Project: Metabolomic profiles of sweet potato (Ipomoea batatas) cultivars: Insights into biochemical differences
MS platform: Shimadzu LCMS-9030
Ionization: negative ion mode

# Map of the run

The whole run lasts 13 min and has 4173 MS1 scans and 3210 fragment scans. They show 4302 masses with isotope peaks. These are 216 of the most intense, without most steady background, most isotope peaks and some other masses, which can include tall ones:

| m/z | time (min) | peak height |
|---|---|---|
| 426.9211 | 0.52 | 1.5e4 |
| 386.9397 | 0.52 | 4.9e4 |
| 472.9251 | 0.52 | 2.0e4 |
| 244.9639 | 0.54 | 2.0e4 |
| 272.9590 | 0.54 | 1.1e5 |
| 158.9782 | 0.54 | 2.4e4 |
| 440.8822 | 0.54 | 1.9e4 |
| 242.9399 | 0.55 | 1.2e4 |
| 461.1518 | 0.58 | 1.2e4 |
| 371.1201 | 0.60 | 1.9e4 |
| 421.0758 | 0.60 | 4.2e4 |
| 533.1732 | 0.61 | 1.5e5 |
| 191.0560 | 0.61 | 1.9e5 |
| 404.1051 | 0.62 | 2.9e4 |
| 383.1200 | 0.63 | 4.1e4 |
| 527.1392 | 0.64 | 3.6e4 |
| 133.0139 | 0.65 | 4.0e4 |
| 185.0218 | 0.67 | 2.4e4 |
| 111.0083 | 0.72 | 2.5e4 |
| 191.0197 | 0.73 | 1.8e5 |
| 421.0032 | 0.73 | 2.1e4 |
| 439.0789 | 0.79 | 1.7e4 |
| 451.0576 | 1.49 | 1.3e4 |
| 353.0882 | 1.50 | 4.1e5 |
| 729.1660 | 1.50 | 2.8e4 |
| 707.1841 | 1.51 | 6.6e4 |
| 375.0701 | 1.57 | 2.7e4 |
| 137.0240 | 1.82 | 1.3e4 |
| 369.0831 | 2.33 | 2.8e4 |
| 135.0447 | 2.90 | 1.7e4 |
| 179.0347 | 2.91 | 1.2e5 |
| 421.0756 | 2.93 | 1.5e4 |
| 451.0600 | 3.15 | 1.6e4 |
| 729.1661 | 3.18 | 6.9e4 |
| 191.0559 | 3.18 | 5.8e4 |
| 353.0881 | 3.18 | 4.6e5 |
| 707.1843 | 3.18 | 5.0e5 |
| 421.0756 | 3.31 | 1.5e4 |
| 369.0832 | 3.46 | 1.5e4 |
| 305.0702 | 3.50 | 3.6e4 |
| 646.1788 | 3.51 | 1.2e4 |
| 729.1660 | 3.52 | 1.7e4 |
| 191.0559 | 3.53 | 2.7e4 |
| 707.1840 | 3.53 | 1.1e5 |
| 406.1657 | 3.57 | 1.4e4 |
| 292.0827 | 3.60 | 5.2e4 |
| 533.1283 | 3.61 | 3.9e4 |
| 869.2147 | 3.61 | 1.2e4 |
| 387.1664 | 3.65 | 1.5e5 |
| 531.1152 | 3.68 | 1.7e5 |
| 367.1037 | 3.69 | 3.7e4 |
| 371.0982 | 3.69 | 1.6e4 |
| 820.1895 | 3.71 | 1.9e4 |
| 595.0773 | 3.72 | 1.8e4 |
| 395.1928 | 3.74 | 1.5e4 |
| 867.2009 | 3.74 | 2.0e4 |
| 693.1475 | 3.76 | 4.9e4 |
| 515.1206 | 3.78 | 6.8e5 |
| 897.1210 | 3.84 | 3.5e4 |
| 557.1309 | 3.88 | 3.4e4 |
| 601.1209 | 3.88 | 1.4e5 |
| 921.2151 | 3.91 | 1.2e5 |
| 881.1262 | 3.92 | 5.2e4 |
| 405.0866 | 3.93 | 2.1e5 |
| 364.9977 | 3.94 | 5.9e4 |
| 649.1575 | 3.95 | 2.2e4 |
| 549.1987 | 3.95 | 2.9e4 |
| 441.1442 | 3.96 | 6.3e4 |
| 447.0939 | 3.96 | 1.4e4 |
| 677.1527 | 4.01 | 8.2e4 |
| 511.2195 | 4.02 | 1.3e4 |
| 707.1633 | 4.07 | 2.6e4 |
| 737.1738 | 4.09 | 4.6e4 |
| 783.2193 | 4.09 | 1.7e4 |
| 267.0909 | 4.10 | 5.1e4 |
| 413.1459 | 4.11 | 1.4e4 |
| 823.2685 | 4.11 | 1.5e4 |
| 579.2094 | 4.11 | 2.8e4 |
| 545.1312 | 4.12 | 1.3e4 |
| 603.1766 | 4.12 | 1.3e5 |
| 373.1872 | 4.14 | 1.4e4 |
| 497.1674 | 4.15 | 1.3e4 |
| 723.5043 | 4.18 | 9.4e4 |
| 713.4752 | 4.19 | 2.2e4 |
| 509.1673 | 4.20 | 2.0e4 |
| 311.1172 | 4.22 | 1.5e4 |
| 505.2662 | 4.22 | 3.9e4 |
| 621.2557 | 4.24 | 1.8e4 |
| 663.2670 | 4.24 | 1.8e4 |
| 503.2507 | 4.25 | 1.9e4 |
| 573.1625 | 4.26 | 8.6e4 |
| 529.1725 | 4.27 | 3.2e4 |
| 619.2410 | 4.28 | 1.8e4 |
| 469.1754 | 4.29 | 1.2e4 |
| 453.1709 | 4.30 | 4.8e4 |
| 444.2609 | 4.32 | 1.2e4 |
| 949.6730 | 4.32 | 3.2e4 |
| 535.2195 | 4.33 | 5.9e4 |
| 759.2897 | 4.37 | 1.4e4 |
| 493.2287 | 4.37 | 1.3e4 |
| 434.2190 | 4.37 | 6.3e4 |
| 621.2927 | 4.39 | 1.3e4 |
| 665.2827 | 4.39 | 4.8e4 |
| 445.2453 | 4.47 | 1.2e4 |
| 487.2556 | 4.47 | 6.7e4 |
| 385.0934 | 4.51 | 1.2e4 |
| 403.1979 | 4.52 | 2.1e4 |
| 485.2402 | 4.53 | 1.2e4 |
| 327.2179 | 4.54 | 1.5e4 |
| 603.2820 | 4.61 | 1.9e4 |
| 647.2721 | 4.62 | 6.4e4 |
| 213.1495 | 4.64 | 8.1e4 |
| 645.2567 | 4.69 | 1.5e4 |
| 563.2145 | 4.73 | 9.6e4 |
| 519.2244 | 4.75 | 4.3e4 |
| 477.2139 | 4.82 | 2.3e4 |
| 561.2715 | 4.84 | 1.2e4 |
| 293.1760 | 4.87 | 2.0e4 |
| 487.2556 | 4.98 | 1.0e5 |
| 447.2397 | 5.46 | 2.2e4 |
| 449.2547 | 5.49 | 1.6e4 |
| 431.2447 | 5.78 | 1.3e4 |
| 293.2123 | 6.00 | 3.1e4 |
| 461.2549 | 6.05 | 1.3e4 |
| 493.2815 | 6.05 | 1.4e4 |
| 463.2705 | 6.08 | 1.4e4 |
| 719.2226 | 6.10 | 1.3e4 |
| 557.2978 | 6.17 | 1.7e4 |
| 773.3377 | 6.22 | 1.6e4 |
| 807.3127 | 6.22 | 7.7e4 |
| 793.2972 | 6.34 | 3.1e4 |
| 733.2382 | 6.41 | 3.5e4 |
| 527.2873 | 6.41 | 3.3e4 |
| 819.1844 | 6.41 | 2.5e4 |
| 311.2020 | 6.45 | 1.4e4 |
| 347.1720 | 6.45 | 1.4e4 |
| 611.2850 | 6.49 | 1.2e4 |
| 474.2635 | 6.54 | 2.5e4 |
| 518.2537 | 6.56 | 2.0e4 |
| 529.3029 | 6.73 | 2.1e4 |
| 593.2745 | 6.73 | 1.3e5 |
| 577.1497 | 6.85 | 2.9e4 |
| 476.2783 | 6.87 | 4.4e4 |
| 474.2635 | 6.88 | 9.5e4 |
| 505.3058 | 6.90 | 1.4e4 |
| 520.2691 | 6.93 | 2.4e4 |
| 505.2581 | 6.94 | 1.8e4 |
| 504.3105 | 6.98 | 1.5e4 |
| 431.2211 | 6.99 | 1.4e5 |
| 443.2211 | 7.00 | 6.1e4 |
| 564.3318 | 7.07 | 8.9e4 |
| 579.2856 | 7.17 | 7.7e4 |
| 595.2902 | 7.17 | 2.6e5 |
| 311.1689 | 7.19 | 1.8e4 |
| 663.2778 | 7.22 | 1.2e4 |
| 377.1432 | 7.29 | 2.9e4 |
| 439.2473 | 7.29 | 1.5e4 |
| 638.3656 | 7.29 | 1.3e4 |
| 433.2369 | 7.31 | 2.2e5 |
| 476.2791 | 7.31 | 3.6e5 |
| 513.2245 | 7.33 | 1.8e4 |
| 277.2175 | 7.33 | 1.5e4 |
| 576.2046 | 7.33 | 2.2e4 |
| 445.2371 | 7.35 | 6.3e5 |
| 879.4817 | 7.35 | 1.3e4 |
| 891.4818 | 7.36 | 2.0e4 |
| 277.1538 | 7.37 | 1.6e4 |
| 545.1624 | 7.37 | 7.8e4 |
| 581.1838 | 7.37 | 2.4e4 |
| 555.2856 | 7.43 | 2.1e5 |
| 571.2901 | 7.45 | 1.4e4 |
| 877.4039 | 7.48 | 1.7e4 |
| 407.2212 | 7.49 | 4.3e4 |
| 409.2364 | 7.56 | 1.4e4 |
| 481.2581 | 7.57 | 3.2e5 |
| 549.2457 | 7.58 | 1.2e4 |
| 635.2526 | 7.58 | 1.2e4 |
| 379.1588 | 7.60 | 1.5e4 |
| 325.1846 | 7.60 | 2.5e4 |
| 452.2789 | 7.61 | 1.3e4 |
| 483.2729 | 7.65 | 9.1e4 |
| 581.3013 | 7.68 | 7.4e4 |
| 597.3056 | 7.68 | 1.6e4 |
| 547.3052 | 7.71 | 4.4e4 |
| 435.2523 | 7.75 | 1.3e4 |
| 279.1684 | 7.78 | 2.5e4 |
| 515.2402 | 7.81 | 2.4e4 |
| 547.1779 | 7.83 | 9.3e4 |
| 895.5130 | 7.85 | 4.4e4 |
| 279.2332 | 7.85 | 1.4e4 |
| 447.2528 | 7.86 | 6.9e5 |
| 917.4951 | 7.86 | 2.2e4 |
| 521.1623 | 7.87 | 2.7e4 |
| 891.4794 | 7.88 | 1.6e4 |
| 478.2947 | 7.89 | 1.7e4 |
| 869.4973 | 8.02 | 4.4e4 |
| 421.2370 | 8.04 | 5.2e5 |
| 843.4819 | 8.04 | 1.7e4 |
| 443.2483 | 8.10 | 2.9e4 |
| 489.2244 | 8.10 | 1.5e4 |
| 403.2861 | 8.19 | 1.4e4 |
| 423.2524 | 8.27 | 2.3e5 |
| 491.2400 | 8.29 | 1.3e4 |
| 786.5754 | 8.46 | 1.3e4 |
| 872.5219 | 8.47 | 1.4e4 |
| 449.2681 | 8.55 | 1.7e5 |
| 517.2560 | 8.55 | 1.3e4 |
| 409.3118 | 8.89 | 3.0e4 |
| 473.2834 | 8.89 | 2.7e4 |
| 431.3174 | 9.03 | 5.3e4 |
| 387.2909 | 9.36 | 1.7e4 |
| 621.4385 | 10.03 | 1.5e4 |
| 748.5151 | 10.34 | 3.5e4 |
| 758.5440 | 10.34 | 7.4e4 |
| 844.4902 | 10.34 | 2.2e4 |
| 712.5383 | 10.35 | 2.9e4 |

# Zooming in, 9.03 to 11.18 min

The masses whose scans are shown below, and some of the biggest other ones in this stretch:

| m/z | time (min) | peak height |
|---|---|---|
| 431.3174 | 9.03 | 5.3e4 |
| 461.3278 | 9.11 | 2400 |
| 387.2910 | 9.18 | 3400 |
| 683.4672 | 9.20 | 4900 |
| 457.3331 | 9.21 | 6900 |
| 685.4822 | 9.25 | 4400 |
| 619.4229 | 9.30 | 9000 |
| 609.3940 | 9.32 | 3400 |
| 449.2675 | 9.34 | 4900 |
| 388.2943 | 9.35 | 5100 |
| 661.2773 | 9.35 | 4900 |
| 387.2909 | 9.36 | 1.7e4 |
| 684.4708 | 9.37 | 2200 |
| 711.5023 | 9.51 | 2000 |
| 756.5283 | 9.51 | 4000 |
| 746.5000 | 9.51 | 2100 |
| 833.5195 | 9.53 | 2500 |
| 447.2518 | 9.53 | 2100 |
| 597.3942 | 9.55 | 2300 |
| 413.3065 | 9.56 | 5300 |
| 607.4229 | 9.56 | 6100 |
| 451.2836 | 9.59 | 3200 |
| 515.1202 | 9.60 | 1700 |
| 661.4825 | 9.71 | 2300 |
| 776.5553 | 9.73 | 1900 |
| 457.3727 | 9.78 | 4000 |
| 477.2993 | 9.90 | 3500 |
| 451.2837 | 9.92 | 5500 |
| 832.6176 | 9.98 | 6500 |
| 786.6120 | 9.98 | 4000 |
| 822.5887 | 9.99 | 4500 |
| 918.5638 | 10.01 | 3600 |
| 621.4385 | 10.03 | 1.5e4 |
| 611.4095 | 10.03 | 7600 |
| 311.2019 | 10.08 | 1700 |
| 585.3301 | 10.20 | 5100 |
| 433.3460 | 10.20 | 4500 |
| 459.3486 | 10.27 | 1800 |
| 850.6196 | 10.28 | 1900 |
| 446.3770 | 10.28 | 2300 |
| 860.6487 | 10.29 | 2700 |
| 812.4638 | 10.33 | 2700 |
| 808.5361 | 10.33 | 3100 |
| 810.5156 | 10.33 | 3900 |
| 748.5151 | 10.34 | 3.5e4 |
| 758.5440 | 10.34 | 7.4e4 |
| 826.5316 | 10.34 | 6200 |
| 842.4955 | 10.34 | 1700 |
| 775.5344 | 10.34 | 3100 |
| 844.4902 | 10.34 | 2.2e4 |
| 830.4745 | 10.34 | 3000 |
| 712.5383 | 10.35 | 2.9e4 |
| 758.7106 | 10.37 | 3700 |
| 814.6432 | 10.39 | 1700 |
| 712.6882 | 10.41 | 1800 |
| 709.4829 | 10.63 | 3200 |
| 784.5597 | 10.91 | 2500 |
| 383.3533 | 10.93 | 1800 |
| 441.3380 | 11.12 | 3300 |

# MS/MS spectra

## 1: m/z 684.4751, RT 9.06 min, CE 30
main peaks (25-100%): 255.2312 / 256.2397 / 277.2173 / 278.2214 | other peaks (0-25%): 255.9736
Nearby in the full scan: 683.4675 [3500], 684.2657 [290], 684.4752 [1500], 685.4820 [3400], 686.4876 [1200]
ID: Probably PA 35:3, C38H69O8P, as [M-H]-. What was isolated is the M+1 isotope of that ion.

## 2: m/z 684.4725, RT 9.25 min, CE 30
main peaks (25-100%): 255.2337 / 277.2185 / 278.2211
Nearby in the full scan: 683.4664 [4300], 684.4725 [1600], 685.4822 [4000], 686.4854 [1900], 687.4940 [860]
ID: Ion formula C38H68O8P-; adduct and structure open. What was isolated is the M+1 isotope of that ion.

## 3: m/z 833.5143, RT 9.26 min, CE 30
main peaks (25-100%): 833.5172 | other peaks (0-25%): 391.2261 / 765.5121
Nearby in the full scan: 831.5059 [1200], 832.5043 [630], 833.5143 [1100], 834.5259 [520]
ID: Ion formula C43H78O13P-; adduct and structure open. A better scan would help confirm this.

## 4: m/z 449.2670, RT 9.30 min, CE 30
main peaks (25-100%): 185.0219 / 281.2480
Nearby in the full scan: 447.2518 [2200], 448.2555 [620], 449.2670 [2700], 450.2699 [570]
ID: Ion C22H42O7P-, likely [M-H]- of C22H43O7P; structure open.
Assigned peaks:
281.2480: C18H33O2- (C4H9O5P lost)
185.0219: C4H10O6P-
Chance of each structure for C22H43O7P [M-H]-:
CCCCCCCCC=CCCCCCCCC(=O)OCC(O)COP(=O)(O)OC (0.47)
CCCCCCCCC=CCCCCCCCC(=O)OC(CO)COP(=O)(O)OC (0.17)
(2-methoxy-3-phosphonooxypropyl) (Z)-octadec-9-enoate, CCCCCCCCC=CCCCCCCCC(=O)OCC(COP(=O)(O)O)OC (0.04)
none of these (0.32)

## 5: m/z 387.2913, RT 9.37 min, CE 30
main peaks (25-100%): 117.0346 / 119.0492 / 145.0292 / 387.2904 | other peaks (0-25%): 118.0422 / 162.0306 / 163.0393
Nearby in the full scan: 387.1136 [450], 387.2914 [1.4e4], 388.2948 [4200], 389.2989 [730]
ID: Likely Hexadecyl 3-(4-hydroxyphenyl)prop-2-enoate, CCCCCCCCCCCCCCCCOC(=O)C=Cc1ccc(O)cc1 or a close isomer (C25H40O3, [M-H]-). Likely class: Cinnamic acids and derivatives.
Assigned peaks:
387.2904: C25H39O3- (precursor)
163.0393: C9H7O3-
145.0292: C9H5O2-
119.0492: C8H7O-
118.0422: C8H6O-•
117.0346: C8H5O-

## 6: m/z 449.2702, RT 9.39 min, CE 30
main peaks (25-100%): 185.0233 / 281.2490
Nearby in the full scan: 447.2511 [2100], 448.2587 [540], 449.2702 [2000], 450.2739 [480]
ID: Ion C22H42O7P-, likely [M-H]- of C22H43O7P; structure open.
Assigned peaks:
281.2490: C18H33O2- (C4H9O5P lost)
Chance of each structure for C22H43O7P [M-H]-:
CCCCCCCCC=CCCCCCCCC(=O)OCC(O)COP(=O)(O)OC (0.47)
CCCCCCCCC=CCCCCCCCC(=O)OC(CO)COP(=O)(O)OC (0.17)
(2-methoxy-3-phosphonooxypropyl) (Z)-octadec-9-enoate, CCCCCCCCC=CCCCCCCCC(=O)OCC(COP(=O)(O)O)OC (0.04)
none of these (0.32)

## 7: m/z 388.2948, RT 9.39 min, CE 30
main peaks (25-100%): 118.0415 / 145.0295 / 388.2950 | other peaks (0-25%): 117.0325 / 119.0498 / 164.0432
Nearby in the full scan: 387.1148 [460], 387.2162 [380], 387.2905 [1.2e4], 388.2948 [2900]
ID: [M-H]- of C25H40O3; a weak lead is Hexadecyl 3-(4-hydroxyphenyl)prop-2-enoate, CCCCCCCCCCCCCCCCOC(=O)C=Cc1ccc(O)cc1 or something close to it. What was isolated is the M+1 isotope of that ion.

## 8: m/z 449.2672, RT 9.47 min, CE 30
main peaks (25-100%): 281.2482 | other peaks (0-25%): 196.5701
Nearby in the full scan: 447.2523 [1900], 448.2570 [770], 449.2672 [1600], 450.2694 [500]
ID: Ion C22H42O7P-, likely [M-H]- of C22H43O7P; structure open. A better scan would help confirm this.
Assigned peaks:
281.2482: C18H33O2- (C4H9O5P lost)
Chance of each structure for C22H43O7P [M-H]-:
CCCCCCCCC=CCCCCCCCC(=O)OCC(O)COP(=O)(O)OC (0.43)
CCCCCCCCC=CCCCCCCCC(=O)OC(CO)COP(=O)(O)OC (0.15)
(2-methoxy-3-phosphonooxypropyl) (Z)-octadec-9-enoate, CCCCCCCCC=CCCCCCCCC(=O)OCC(COP(=O)(O)O)OC (0.04)
none of these (0.38)

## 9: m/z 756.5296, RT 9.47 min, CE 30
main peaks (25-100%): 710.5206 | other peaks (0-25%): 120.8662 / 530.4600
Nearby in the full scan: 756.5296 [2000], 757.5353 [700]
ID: Ion formula probably C41H74NO11-.
Assigned peaks:
710.5206: C40H72NO9- (CH2O2 lost)
530.4600: C34H60NO3-

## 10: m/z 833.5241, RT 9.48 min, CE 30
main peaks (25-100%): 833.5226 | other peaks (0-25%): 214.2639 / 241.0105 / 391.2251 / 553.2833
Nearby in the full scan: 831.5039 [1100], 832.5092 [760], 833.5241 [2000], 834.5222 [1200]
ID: Ion C43H78O13P-, likely [M-H]- of C43H79O13P; structure open.
Assigned peaks:
833.5226: C43H78O13P- (precursor)
241.0105: C6H10O8P-

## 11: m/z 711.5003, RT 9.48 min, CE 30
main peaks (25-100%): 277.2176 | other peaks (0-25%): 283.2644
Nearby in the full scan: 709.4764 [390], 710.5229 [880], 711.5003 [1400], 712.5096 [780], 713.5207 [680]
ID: Ion C40H72O8P-, likely [M-H]- of C40H73O8P; structure open. Likely class: Glycerophospholipids.
Assigned peaks:
283.2644: C18H35O2-
277.2176: C18H29O2-
Chance of each structure for C40H73O8P [M-H]-:
CCC=CCC=CCC=CCCCCCCCC(=O)OC(COC(=O)CCCCCCCCCCCCCCCCC)COP(=O)(O)OC (0.50)
none of these (0.50)

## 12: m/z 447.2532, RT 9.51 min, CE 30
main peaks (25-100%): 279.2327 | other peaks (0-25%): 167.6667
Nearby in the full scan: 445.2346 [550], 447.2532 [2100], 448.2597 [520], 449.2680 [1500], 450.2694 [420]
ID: [M-H]- of C22H41O7P; a weak lead is CCCCCC=CCC=CCCCCCCCC(=O)OCC(O)COP(=O)(O)OC or something close to it. Likely class: Glycerophospholipids. A better scan would help confirm this.
Assigned peaks:
279.2327: C18H31O2- (C4H9O5P lost)

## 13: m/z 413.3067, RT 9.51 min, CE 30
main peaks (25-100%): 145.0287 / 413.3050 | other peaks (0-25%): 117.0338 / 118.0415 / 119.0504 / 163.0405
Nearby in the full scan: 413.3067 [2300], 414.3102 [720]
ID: [M-H]- of C27H42O3; a weak lead is [(Z)-octadec-9-enyl] (E)-3-(4-hydroxyphenyl)prop-2-enoate, CCCCCCCCC=CCCCCCCCCOC(=O)C=Cc1ccc(O)cc1 or something close to it.
Assigned peaks:
413.3050: C27H41O3- (precursor)
163.0405: C9H7O3-
145.0287: C9H5O2-
119.0504: C8H7O-
118.0415: C8H6O-•
117.0338: C8H5O-

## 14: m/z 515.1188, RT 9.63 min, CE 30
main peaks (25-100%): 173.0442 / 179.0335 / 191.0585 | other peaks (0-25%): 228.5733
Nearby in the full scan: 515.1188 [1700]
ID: Ion formula C25H23O12-; adduct and structure open. A better scan would help confirm this.

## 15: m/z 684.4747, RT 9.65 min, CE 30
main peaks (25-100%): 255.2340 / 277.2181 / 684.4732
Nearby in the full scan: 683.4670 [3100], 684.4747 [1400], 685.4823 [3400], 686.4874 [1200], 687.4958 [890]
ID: Probably PA 35:3, C38H69O8P, as [M-H]-. What was isolated is the M+1 isotope of that ion.

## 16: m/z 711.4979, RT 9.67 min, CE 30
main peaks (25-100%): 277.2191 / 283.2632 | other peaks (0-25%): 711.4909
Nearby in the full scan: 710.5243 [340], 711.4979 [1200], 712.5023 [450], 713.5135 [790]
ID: Ion formula C40H72O8P-; adduct and structure open. A better scan would help confirm this.

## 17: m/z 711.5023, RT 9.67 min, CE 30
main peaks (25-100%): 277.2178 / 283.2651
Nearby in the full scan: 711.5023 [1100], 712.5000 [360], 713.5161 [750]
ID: Ion C40H72O8P-, likely [M-H]- of C40H73O8P; structure open. A better scan would help confirm this.
Assigned peaks:
283.2651: C18H35O2-
277.2178: C18H29O2-

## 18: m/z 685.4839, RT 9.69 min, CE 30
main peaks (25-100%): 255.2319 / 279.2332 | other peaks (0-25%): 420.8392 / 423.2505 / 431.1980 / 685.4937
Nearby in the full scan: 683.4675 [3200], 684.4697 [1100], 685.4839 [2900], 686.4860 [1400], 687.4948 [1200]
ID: Ion C38H70O8P-, likely [M-H]- of C38H71O8P; structure open.
Assigned peaks:
423.2505: C20H40O7P-
279.2332: C18H31O2-
255.2319: C16H31O2-
Chance of each structure for C38H71O8P [M-H]-:
CCCCCC=CCC=CCCCCCCCC(=O)OCC(COP(=O)(O)OC)OC(=O)CCCCCCCCCCCCCCC (in silico) (0.13)
CCCCCCC=CCCCCCCCC(=O)OCC(COP(=O)(O)OC)OC(=O)CCCCCCCC=CCCCCCCCC (0.11)
CCCCCCCC=CCCCCCCCC(=O)OCC(COP(=O)(O)OC)OC(=O)CCCCCCCC=CCCCCCCC (0.04)
none of these (0.72)

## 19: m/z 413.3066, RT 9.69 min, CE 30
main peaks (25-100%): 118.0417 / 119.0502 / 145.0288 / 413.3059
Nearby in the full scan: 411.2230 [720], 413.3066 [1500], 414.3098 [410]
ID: Ion C27H41O3-, likely [M-H]- of C27H42O3; structure open.
Assigned peaks:
413.3059: C27H41O3- (precursor)
145.0288: C9H5O2-
119.0502: C8H7O-
118.0417: C8H6O-•
Chance of each structure for C27H42O3 [M-H]-:
[(Z)-octadec-9-enyl] (E)-3-(4-hydroxyphenyl)prop-2-enoate, CCCCCCCCC=CCCCCCCCCOC(=O)C=Cc1ccc(O)cc1 (0.39)
none of these (0.61)

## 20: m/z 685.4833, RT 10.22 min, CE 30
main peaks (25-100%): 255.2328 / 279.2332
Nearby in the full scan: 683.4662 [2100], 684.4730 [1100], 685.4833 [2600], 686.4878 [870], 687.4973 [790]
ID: Ion C38H70O8P-, likely [M-H]- of C38H71O8P; structure open. Likely class: Glycerophospholipids.
Assigned peaks:
279.2332: C18H31O2-
255.2328: C16H31O2-

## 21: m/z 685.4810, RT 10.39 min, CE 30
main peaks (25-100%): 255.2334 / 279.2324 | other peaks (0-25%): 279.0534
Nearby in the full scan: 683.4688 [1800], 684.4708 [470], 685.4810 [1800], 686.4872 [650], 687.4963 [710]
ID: Likely CCCCCC=CCC=CCCCCCCCC(=O)OC(COC(=O)CCCCCCCCCCCCCCC)COP(=O)(O)OC or a close isomer (C38H71O8P, [M-H]-). Likely class: Glycerophospholipids.
Assigned peaks:
279.2324: C18H31O2-
255.2334: C16H31O2-

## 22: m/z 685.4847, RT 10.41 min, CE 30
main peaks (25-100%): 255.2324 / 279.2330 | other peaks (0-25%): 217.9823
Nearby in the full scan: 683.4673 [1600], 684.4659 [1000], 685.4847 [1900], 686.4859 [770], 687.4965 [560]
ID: Likely CCCCCC=CCC=CCCCCCCCC(=O)OC(COC(=O)CCCCCCCCCCCCCCC)COP(=O)(O)OC or a close isomer (C38H71O8P, [M-H]-).
Assigned peaks:
279.2330: C18H31O2-
255.2324: C16H31O2-
Chance of each structure for C38H71O8P [M-H]-:
CCCCCC=CCC=CCCCCCCCC(=O)OC(COC(=O)CCCCCCCCCCCCCCC)COP(=O)(O)OC (0.47)
none of these (0.53)

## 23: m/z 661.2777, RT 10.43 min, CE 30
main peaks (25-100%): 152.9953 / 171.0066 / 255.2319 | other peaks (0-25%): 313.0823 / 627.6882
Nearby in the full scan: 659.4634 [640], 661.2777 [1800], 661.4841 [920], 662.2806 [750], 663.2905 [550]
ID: Tentative formulas, best first: C34H46O11P- 0.27. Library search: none.

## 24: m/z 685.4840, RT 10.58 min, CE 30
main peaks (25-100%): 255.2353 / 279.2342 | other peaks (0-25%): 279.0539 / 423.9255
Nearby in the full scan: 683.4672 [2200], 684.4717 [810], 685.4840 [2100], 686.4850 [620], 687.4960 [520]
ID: Ion C38H70O8P-, likely [M-H]- of C38H71O8P; structure open. A better scan would help confirm this.
Assigned peaks:
279.2342: C18H31O2-
Chance of each structure for C38H71O8P [M-H]-:
CCCCCC=CCC=CCCCCCCCC(=O)OC(COC(=O)CCCCCCCCCCCCCCC)COP(=O)(O)OC (0.27)
CCCCCC=CCC=CCCCCCCCC(=O)OCC(COP(=O)(O)OC)OC(=O)CCCCCCCCCCCCCCC (in silico) (0.03)
none of these (0.70)

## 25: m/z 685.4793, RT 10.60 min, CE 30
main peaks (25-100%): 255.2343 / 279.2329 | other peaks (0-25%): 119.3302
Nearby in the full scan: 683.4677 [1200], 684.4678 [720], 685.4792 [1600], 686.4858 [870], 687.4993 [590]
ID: Ion C38H70O8P-, likely [M-H]- of C38H71O8P; structure open.
Assigned peaks:
279.2329: C18H31O2-

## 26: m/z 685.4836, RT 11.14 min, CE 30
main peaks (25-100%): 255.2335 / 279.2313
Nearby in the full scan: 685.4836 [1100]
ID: Ion C38H70O8P-, likely [M-H]- of C38H71O8P; structure open.
Assigned peaks:
279.2313: C18H31O2-
255.2335: C16H31O2-

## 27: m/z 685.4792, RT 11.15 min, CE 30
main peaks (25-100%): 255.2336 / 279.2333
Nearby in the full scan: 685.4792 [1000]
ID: Ion C38H70O8P-, likely [M-H]- of C38H71O8P; structure open. Likely class: Glycerophospholipids.
Assigned peaks:
279.2333: C18H31O2-
255.2336: C16H31O2-

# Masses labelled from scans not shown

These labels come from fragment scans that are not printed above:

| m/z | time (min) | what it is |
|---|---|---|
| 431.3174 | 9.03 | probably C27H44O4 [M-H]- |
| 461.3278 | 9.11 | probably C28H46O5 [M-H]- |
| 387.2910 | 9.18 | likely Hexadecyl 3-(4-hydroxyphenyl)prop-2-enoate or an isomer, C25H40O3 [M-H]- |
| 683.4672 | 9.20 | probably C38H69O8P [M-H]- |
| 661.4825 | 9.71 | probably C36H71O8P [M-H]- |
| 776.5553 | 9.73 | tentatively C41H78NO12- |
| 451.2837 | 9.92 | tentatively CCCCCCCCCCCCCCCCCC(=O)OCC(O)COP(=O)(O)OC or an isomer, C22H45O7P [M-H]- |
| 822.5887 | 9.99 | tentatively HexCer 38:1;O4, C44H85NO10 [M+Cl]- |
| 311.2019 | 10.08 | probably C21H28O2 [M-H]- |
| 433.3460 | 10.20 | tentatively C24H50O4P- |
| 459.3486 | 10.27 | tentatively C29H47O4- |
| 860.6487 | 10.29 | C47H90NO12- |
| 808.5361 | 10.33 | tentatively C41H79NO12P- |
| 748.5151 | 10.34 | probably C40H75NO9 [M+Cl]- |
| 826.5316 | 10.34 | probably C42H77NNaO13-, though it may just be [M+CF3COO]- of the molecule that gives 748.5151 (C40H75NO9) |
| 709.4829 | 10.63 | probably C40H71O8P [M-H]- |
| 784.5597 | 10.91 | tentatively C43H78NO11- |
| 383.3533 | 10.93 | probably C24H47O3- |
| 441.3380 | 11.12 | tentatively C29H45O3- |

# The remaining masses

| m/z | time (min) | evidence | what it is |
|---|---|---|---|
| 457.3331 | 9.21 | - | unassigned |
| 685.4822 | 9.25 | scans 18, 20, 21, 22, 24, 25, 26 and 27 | likely CCCCCC=CCC=CCCCCCCCC(=O)OC(COC(=O)CCCCCCCCCCCCCCC)COP(=O)(O)OC or an isomer, C38H71O8P [M-H]- |
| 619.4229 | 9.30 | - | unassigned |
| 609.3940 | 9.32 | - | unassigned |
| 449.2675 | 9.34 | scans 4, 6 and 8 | probably C22H43O7P [M-H]- |
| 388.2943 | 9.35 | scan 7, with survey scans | probably an isotope peak of 387.2909 |
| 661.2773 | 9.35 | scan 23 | unassigned |
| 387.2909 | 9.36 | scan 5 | likely Hexadecyl 3-(4-hydroxyphenyl)prop-2-enoate or an isomer, C25H40O3 [M-H]- |
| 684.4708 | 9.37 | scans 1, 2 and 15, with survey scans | probably an isotope peak of 683.4672 |
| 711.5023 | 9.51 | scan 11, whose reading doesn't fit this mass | unassigned |
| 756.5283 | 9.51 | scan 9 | tentatively C41H74NO11- |
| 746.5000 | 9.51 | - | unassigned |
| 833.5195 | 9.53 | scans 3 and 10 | probably C43H79O13P [M-H]- |
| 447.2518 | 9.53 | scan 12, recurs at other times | tentatively CCCCCC=CCC=CCCCCCCCC(=O)OCC(O)COP(=O)(O)OC or an isomer, C22H41O7P [M-H]- (perhaps background, or a peak's tail) |
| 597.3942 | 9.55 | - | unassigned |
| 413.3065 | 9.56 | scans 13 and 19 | tentatively [(Z)-octadec-9-enyl] (E)-3-(4-hydroxyphenyl)prop-2-enoate or an isomer, C27H42O3 [M-H]- |
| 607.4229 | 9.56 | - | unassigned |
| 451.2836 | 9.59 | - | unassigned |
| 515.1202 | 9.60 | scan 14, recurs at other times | probably C25H23O12- (perhaps background, or a peak's tail) |
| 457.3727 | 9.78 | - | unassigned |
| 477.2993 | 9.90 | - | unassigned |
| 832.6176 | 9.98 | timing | probably [M+HCOO]- of the molecule that gives 822.5887 (tentatively HexCer 38:1;O4) |
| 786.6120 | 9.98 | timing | probably [M-H]- of the molecule that gives 822.5887 (tentatively HexCer 38:1;O4) |
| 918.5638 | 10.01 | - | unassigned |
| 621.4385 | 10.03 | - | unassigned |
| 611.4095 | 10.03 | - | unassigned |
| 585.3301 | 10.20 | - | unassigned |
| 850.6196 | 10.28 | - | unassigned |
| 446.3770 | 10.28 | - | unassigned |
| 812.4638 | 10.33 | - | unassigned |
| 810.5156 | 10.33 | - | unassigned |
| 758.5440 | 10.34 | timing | probably [M+HCOO]- of the molecule that gives 748.5151 (C40H75NO9) |
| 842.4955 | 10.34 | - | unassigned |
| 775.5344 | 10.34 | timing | probably [M+NO3]- of the molecule that gives 748.5151 (C40H75NO9) |
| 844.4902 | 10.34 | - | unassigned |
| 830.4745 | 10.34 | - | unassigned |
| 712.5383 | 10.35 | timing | probably [M-H]- of the molecule that gives 748.5151 (C40H75NO9) |
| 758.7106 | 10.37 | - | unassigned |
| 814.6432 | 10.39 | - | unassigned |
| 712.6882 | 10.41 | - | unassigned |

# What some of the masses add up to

- At 9.99 min, 3 masses probably come from one molecule, tentatively HexCer 38:1;O4 (C44H85NO10): 822.5887 [M+Cl]-, 786.6120 [M-H]- and 832.6176 [M+HCOO]-.
- At 10.34 min, 4 masses probably come from one molecule, C40H75NO9: 748.5151 [M+Cl]-, 712.5383 [M-H]-, 758.5440 [M+HCOO]- and 775.5344 [M+NO3]-.